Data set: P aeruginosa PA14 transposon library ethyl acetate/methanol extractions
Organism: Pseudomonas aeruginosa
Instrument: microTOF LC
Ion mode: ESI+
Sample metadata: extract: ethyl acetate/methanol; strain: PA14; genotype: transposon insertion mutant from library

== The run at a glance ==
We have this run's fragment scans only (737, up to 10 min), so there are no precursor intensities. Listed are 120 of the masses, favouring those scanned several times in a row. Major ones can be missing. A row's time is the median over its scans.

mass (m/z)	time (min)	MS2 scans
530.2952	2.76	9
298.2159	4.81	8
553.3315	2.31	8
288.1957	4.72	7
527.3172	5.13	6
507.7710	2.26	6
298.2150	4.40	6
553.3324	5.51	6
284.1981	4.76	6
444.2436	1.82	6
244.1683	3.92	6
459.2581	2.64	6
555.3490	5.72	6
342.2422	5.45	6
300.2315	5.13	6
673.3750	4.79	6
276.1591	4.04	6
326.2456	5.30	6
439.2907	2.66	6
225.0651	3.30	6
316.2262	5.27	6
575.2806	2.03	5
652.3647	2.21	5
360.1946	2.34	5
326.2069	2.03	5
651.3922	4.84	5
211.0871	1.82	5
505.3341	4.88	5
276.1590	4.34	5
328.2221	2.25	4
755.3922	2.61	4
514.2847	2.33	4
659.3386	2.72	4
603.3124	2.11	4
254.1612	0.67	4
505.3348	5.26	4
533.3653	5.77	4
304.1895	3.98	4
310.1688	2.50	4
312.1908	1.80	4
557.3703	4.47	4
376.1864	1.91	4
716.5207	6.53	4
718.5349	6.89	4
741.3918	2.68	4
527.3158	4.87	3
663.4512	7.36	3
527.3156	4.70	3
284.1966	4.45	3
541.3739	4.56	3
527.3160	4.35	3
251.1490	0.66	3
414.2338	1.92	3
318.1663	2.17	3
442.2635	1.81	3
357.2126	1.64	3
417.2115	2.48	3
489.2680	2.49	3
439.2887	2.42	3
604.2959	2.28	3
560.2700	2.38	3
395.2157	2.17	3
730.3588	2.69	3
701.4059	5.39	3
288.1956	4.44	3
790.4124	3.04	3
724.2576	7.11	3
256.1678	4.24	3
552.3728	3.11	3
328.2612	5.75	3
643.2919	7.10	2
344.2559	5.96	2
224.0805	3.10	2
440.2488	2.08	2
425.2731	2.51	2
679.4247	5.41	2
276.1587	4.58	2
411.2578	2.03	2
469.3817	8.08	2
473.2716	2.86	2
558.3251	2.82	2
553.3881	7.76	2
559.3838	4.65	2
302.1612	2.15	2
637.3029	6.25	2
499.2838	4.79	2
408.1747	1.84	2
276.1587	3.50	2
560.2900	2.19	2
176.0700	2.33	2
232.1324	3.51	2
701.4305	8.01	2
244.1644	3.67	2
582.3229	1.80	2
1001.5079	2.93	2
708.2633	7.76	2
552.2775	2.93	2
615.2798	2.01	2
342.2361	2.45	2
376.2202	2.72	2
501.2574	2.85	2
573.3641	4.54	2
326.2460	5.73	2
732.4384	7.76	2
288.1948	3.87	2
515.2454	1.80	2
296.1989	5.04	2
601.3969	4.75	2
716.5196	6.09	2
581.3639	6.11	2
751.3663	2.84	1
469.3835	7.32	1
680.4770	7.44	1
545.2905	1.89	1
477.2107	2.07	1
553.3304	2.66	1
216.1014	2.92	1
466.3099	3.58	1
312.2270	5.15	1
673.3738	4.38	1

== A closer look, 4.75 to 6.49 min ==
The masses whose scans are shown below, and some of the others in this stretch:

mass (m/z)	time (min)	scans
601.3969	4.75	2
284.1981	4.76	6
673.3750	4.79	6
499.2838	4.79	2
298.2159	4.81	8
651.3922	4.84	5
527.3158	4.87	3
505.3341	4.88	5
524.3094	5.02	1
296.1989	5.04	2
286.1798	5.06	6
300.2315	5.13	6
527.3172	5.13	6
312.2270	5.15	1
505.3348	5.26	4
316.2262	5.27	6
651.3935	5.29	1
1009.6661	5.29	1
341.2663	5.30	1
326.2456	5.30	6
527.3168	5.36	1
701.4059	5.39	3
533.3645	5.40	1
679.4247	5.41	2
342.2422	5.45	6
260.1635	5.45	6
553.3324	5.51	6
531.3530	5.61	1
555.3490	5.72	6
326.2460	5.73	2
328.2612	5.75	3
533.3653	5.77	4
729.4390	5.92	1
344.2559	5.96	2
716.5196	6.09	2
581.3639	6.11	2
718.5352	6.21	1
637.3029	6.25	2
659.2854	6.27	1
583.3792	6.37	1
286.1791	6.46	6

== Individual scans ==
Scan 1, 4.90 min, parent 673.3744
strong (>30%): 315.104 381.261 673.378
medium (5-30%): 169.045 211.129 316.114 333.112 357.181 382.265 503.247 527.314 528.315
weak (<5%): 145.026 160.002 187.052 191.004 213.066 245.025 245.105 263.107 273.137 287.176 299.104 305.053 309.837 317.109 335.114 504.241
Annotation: Tentatively Rha-Rha-C10-C10, CCCCCCCC(CC(=O)O)OC(=O)CC(CCCCCCC)OC1OC(C)C(O)C(O)C1OC1OC(C)C(O)C(O)C1O or a related isomer (C32H58O13, [M+Na]+). (p = 0.64). Class: Fatty Acyls.
Fragment ions:
  169.045 C6H10NaO4+
  211.129 C10H20NaO3+
  305.053 C11H13O10+
  527.314 C26H48NaO9+
  673.378 C32H58NaO13+ (precursor)

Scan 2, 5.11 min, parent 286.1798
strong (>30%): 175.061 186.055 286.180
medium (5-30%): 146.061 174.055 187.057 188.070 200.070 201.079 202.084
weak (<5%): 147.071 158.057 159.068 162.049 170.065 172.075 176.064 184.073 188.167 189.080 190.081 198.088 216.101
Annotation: Likely calcium adduct ion: CaC15H29NNa+. (p = 0.79)

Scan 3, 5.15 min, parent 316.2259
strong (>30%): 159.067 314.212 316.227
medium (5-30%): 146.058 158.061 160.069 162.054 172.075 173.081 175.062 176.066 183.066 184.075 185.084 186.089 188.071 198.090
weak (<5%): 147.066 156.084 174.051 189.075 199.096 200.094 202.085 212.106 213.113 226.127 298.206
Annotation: Ion C20H30NO2+, likely [M+H]+ of C20H29NO2; structure open. (p = 0.96). Class: Quinolines and derivatives.
Fragment ions:
  146.058 C9H8NO+
  158.061 C10H8NO+
  162.054 C9H8NO2+
  172.075 C11H10NO+
  186.089 C12H12NO+
  188.071 C11H10NO2+
  316.227 C20H30NO2+ (precursor)
Chance of each structure for C20H29NO2 [M+H]+:
  1-hydroxy-2-undecylquinolin-4-one, CCCCCCCCCCCc1cc(=O)c2ccccc2n1O (50%)
  3-hydroxy-2-undecyl-1H-quinolin-4-one, CCCCCCCCCCCc1[nH]c2ccccc2c(=O)c1O (7%)
  2-decyl-1-hydroxy-3-methylquinolin-4-one, CCCCCCCCCCc1c(C)c(=O)c2ccccc2n1O (4%)
  other (39%)

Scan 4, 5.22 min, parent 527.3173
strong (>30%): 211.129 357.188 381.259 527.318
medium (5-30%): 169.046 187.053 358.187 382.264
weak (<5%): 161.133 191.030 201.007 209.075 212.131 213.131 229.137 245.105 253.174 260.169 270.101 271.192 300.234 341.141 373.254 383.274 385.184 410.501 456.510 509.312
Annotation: Likely Rha-C10-C10, CCCCCCCC(CC(=O)O)OC(=O)CC(CCCCCCC)OC1OC(C)C(O)C(O)C1O or a close isomer (C26H48O9, [M+Na]+). (p = 0.80). Class: Fatty Acyls.
Fragment ions:
  169.046 C6H10NaO4+
  211.129 C10H20NaO3+
  381.259 C20H38NaO5+
  383.274 C20H40NaO5+
  527.318 C26H48NaO9+ (precursor)

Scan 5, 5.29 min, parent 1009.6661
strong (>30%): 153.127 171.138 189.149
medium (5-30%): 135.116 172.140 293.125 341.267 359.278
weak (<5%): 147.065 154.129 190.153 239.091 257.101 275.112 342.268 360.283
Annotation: Tentative composition C52H97O18+. (p = 0.71).
Fragment ions:
  135.116 C10H15+
  153.127 C10H17O+
  171.138 C10H19O2+
  189.149 C10H21O3+
  239.091 C12H15O5+
  275.112 C12H19O7+
  293.125 C12H21O8+
  341.267 C20H37O4+
  359.278 C20H39O5+

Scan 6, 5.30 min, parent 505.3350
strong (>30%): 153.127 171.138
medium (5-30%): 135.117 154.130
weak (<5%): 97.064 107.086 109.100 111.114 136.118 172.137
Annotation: Likely Rha-C10-C10, CCCCCCCC(CC(=O)O)OC(=O)CC(CCCCCCC)OC1OC(C)C(O)C(O)C1O or a close isomer (C26H48O9, [M+H]+). (p = 0.79). Class: Fatty Acyls.
Fragment ions:
  107.086 C8H11+
  135.117 C10H15+
  153.127 C10H17O+
  171.138 C10H19O2+

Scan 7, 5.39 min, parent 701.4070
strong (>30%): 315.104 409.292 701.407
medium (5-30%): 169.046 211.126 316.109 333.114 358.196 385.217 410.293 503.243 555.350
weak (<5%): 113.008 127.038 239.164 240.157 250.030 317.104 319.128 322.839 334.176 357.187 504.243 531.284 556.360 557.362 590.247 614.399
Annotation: Tentatively CCCCCCCCCC(CC(=O)O)OC(=O)CC(CCCCCCC)OC1OC(C)C(O)C(O)C1OC1OC(C)C(O)C(O)C1O or a related isomer (C34H62O13, [M+Na]+). (p = 0.52). Class: Fatty Acyls.
Fragment ions:
  169.046 C6H10NaO4+
  531.284 C26H43O11+
  555.350 C28H52NaO9+
  701.407 C34H62NaO13+ (precursor)
Chance of each structure for C34H62O13 [M+Na]+:
  CCCCCCCCCC(CC(=O)O)OC(=O)CC(CCCCCCC)OC1OC(C)C(O)C(O)C1OC1OC(C)C(O)C(O)C1O (38%)
  other (62%)

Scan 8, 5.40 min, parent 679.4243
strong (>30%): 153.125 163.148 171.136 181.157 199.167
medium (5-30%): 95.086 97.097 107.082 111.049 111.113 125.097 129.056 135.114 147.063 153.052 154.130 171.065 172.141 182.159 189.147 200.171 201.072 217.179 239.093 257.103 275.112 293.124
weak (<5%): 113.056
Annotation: Elutes with scan 7, and together they fit one molecule, C34H62O13, as [M+Na]+ there and [M+H]+ here. So this ion is probably C34H63O13+.
Fragment ions:
  95.086 C7H11+
  125.097 C8H13O+
  129.056 C6H9O3+
  163.148 C12H19+
  171.065 C8H11O4+
  171.136 C10H19O2+
  181.157 C12H21O+
  189.147 C10H21O3+
  199.167 C12H23O2+
  217.179 C12H25O3+
  239.093 C12H15O5+
  257.103 C12H17O6+
  275.112 C12H19O7+
  293.124 C12H21O8+

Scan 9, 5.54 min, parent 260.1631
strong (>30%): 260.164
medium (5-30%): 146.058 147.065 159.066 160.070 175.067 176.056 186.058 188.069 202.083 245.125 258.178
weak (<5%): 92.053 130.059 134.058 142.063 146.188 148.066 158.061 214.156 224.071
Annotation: Tentative composition C16H22NO2+.

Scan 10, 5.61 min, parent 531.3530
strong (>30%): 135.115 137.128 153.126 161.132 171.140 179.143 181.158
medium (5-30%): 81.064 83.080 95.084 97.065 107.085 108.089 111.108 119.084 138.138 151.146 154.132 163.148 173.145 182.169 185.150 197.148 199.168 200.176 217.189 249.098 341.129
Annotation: Ion C28H51O9+, likely [M+H]+ of C28H50O9; structure open. (p = 0.85). Class: Fatty Acyls.
Fragment ions:
  95.084 C7H11+
  97.065 C6H9O+
  107.085 C8H11+
  119.084 C9H11+
  135.115 C10H15+
  153.126 C10H17O+
  161.132 C12H17+
  163.148 C12H19+
  171.140 C10H19O2+
  179.143 C12H19O+
  181.158 C12H21O+
  199.168 C12H23O2+
  249.098 C10H17O7+

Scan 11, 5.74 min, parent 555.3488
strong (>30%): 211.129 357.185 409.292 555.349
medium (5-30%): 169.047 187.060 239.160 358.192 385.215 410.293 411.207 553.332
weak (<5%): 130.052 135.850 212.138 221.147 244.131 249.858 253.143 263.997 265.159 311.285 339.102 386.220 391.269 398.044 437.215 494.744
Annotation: Tentatively CCCCCCCCCC(CC(=O)O)OC(=O)CC(CCCCCCC)OC1OC(C)C(O)C(O)C1O or a related isomer (C28H52O9, [M+Na]+). (p = 0.52). Class: Fatty Acyls.
Fragment ions:
  169.047 C6H10NaO4+
  187.060 C8H11O5+
  211.129 C10H20NaO3+
  239.160 C12H24NaO3+
  357.185 C16H30NaO7+
  385.215 C18H34NaO7+
  391.269 C20H39O7+
  409.292 C22H42NaO5+
  555.349 C28H52NaO9+ (precursor)
Chance of each structure for C28H52O9 [M+Na]+:
  CCCCCCCCCC(CC(=O)O)OC(=O)CC(CCCCCCC)OC1OC(C)C(O)C(O)C1O (40%)
  CCCCCCCCCC(CC(=O)OC(CCCCCCC)CC(=O)O)OC1OC(C)C(O)C(O)C1O (15%)
  other (45%)

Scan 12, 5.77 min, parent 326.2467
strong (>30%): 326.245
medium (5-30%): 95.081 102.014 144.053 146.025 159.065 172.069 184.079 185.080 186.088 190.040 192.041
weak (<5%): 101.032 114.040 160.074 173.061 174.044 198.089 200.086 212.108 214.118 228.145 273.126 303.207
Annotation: Tentative composition C22H32NO+.

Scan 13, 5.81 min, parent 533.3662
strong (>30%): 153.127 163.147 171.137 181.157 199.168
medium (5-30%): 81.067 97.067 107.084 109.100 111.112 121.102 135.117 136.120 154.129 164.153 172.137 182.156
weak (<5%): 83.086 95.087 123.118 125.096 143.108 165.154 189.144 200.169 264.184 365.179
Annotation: Comes out with scan 11, and the two masses fit one molecule, C28H52O9, as [M+Na]+ there and [M+H]+ here. Without that clue: Tentatively CCCCCCCCCC(CC(=O)OC(CCCCCCC)CC(=O)O)OC1OC(C)C(O)C(O)C1O or a related isomer (C28H52O9, [M+H]+). (p = 0.52). Class: Fatty Acyls.
Fragment ions:
  83.086 C6H11+
  95.087 C7H11+
  107.084 C8H11+
  109.100 C8H13+
  121.102 C9H13+
  123.118 C9H15+
  125.096 C8H13O+
  135.117 C10H15+
  143.108 C8H15O2+
  153.127 C10H17O+
  163.147 C12H19+
  171.137 C10H19O2+
  181.157 C12H21O+
  199.168 C12H23O2+
Chance of each structure for C28H52O9 [M+H]+:
  CCCCCCCCCC(CC(=O)OC(CCCCCCC)CC(=O)O)OC1OC(C)C(O)C(O)C1O (26%)
  CCCCCCCCCC(CC(=O)O)OC(=O)CC(CCCCCCC)OC1OC(C)C(O)C(O)C1O (18%)
  other (56%)

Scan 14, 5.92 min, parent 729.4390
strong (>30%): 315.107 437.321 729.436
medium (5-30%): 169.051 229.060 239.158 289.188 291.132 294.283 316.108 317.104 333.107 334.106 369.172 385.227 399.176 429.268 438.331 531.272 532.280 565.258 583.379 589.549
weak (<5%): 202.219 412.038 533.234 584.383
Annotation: Ion C36H66NaO13+, likely [M+Na]+ of C36H66O13; structure open. (p = 0.84).
Fragment ions:
  169.051 C8H9O4+
  317.104 C17H17O6+
  429.268 C19H41O10+
  437.321 C24H46NaO5+
  531.272 C24H44NaO11+
  583.379 C30H56NaO9+
  729.436 C36H66NaO13+ (precursor)
Chance of each structure for C36H66O13 [M+Na]+:
  CCCCCCCCCC(CC(=O)O)OC(=O)CC(CCCCCCCCC)OC1OC(C)C(O)C(O)C1OC1OC(C)C(O)C(O)C1O (48%)
  other (52%)

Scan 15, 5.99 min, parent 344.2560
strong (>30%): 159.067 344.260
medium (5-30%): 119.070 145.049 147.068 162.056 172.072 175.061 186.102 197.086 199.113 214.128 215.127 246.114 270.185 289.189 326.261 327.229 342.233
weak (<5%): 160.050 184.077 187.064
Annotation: Tentative composition C22H34NO2+. A better scan would help confirm this. (p = 0.68).
Fragment ions:
  162.056 C9H8NO2+
  184.077 C12H10NO+
  199.113 C14H15O+
  270.185 C18H24NO+ (C4H10O lost)
  327.229 C22H31O2+ (NH3 lost)
  344.260 C22H34NO2+ (precursor)
Chance of each structure for C22H33NO2 [M+H]+:
  2-(13-hydroxytridecyl)quinolin-8-ol, OCCCCCCCCCCCCCc1ccc2cccc(O)c2n1 (8%)
  10-(8-propan-2-yloxyquinolin-2-yl)decan-1-ol, CC(C)Oc1cccc2ccc(CCCCCCCCCCO)nc12 (3%)
  other (89%)

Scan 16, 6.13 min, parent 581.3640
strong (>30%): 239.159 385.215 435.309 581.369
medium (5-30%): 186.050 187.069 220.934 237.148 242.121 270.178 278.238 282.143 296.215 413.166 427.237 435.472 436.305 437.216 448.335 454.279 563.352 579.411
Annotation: Ion C30H54NaO9+, likely [M+Na]+ of C30H54O9; structure open. (p = 0.92). Class: Fatty Acyls. A better scan would help confirm this.
Fragment ions:
  239.159 C12H24NaO3+
  427.237 C22H35O8+
  435.309 C24H44NaO5+
  437.216 C21H34NaO8+
  563.352 C30H52NaO8+ (H2O lost)
  581.369 C30H54NaO9+ (precursor)
Chance of each structure for C30H54O9 [M+Na]+:
  CCCCCCCC=CC(CC(=O)O)OC(=O)CC(CCCCCCCCC)OC1OC(C)C(O)C(O)C1O (in silico) (12%)
  CCCCCCC=CCCCC(CC(=O)OC(CCCCCCC)CC(=O)O)OC1OC(C)C(O)C(O)C1O (5%)
  other (83%)

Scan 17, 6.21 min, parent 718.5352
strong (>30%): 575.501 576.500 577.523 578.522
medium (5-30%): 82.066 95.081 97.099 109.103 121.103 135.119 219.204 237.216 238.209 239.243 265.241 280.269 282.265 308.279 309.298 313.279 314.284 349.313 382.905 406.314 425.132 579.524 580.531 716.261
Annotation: Ion C39H77NO8P+, likely [M+H]+ of C39H76NO8P; structure open. (p = 0.77). Class: Glycerophospholipids.
Fragment ions:
  82.066 C5H8N+
  109.103 C8H13+
  314.284 C22H36N+
  349.313 C23H41O2+
  576.500 C36H66NO4+
  577.523 C37H69O4+
  578.522 C33H73NO4P+
  580.531 C36H70NO4+

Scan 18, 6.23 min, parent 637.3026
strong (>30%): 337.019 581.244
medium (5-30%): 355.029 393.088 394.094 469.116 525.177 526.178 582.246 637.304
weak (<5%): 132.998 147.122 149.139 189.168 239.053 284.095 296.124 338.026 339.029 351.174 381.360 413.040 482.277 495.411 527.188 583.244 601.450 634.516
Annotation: Tentative composition C33H51O8P2+. (p = 0.58).
Fragment ions:
  393.088 C15H23O8P2+
  469.116 C21H27O8P2+
  525.177 C25H35O8P2+
  581.244 C29H43O8P2+ (C4H8 lost)
  637.304 C33H51O8P2+ (precursor)
Chance of each structure for C33H50O8P2 [M+H]+:
  CC(C)(C)c1ccc(OP2(=O)OCC3(CO2)COP(=O)(Oc2ccc(C(C)(C)C)cc2C(C)(C)C)OC3)c(C(C)(C)C)c1 (47%)
  other (53%)

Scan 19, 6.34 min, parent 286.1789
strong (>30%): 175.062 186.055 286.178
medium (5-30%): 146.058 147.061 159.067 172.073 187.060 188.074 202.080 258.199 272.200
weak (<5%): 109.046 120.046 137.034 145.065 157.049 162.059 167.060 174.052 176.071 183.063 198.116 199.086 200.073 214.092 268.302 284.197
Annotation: Tentative composition C18H24NO2+. (p = 0.59).
Fragment ions:
  145.065 C10H9O+
  176.071 C10H10NO2+
  186.055 C11H8NO2+
  200.073 C12H10NO2+ (C6H14 lost)
  286.178 C18H24NO2+ (precursor)
Chance of each structure for C18H23NO2 [M+H]+:
  1-hydroxy-2-(non-1-en-1-yl)quinolin-4-one, CCCCCCCC=Cc1cc(=O)c2ccccc2n1O (21%)
  1-hydroxy-2-[(E)-non-2-enyl]quinolin-4-one, CCCCCCC=CCc1cc(=O)c2ccccc2n1O (6%)
  other (73%)

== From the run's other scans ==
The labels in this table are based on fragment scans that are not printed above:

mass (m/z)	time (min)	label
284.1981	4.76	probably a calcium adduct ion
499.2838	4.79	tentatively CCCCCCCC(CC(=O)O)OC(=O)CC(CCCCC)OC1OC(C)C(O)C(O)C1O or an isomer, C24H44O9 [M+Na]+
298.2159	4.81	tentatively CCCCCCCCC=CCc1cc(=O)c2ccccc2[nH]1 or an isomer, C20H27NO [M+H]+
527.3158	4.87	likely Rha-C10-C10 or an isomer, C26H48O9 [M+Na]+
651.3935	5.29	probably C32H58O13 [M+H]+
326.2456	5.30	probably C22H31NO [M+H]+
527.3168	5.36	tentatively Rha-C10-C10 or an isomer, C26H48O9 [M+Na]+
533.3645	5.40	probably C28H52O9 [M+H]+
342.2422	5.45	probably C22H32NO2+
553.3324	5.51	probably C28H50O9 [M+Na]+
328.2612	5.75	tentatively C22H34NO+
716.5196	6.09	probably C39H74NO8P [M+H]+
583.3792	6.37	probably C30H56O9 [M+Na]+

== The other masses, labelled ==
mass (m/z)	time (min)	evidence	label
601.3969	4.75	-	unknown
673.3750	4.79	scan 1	tentatively Rha-Rha-C10-C10 or an isomer, C32H58O13 [M+Na]+
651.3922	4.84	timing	probably [M+H]+ of the molecule that gives 673.3750 (tentatively Rha-Rha-C10-C10 or an isomer)
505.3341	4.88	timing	probably [M+H]+ of the molecule that gives 527.3158 (likely Rha-C10-C10 or an isomer)
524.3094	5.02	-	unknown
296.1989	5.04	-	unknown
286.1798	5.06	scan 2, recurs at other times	probably a calcium adduct ion (perhaps background, or a peak's tail)
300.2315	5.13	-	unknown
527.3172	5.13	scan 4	likely Rha-C10-C10 or an isomer, C26H48O9 [M+Na]+
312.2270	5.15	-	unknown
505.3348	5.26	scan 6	likely Rha-C10-C10 or an isomer, C26H48O9 [M+H]+
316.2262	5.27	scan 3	probably C20H29NO2 [M+H]+
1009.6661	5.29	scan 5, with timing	probably [2M+H]+ of the molecule that gives 505.3348 (likely Rha-C10-C10 or an isomer)
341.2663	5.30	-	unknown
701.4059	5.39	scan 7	tentatively CCCCCCCCCC(CC(=O)O)OC(=O)CC(CCCCCCC)OC1OC(C)C(O)C(O)C1OC1OC(C)C(O)C(O)C1O or an isomer, C34H62O13 [M+Na]+
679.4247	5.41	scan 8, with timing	probably [M+H]+ of the molecule that gives 701.4059 (C34H62O13)
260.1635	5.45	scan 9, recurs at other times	tentatively C16H22NO2+ (perhaps background, or a peak's tail)
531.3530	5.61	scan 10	probably C28H50O9 [M+H]+
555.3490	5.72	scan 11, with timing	tentatively CCCCCCCCCC(CC(=O)O)OC(=O)CC(CCCCCCC)OC1OC(C)C(O)C(O)C1O or an isomer, C28H52O9 [M+Na]+, though it may just be [M+Na]+ of the molecule that gives 533.3653 (C28H52O9)
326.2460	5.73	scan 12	tentatively C22H32NO+
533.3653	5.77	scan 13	tentatively CCCCCCCCCC(CC(=O)OC(CCCCCCC)CC(=O)O)OC1OC(C)C(O)C(O)C1O or an isomer, C28H52O9 [M+H]+
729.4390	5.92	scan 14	probably C36H66O13 [M+Na]+
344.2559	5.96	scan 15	tentatively C22H34NO2+
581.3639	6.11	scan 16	probably C30H54O9 [M+Na]+
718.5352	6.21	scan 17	probably C39H76NO8P [M+H]+
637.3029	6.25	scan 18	tentatively C33H51O8P2+
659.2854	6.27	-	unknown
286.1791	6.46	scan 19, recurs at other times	tentatively C18H24NO2+ (perhaps background, or a peak's tail)

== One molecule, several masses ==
- At 4.79 min, 2 masses probably come from one molecule, tentatively Rha-Rha-C10-C10 or an isomer (C32H58O13): 673.3750 [M+Na]+ and 651.3922 [M+H]+.
- At 4.87 min, 2 masses probably come from one molecule, likely Rha-C10-C10 or an isomer (C26H48O9): 527.3158 [M+Na]+ and 505.3341 [M+H]+.
- At 5.26 min, 2 masses probably come from one molecule, likely Rha-C10-C10 or an isomer (C26H48O9): 505.3348 [M+H]+ and 1009.6661 [2M+H]+.
- At 5.39 min, 2 masses probably come from one molecule, tentatively CCCCCCCCCC(CC(=O)O)OC(=O)CC(CCCCCCC)OC1OC(C)C(O)C(O)C1OC1OC(C)C(O)C(O)C1O or an isomer (C34H62O13): 701.4059 [M+Na]+ and 679.4247 [M+H]+.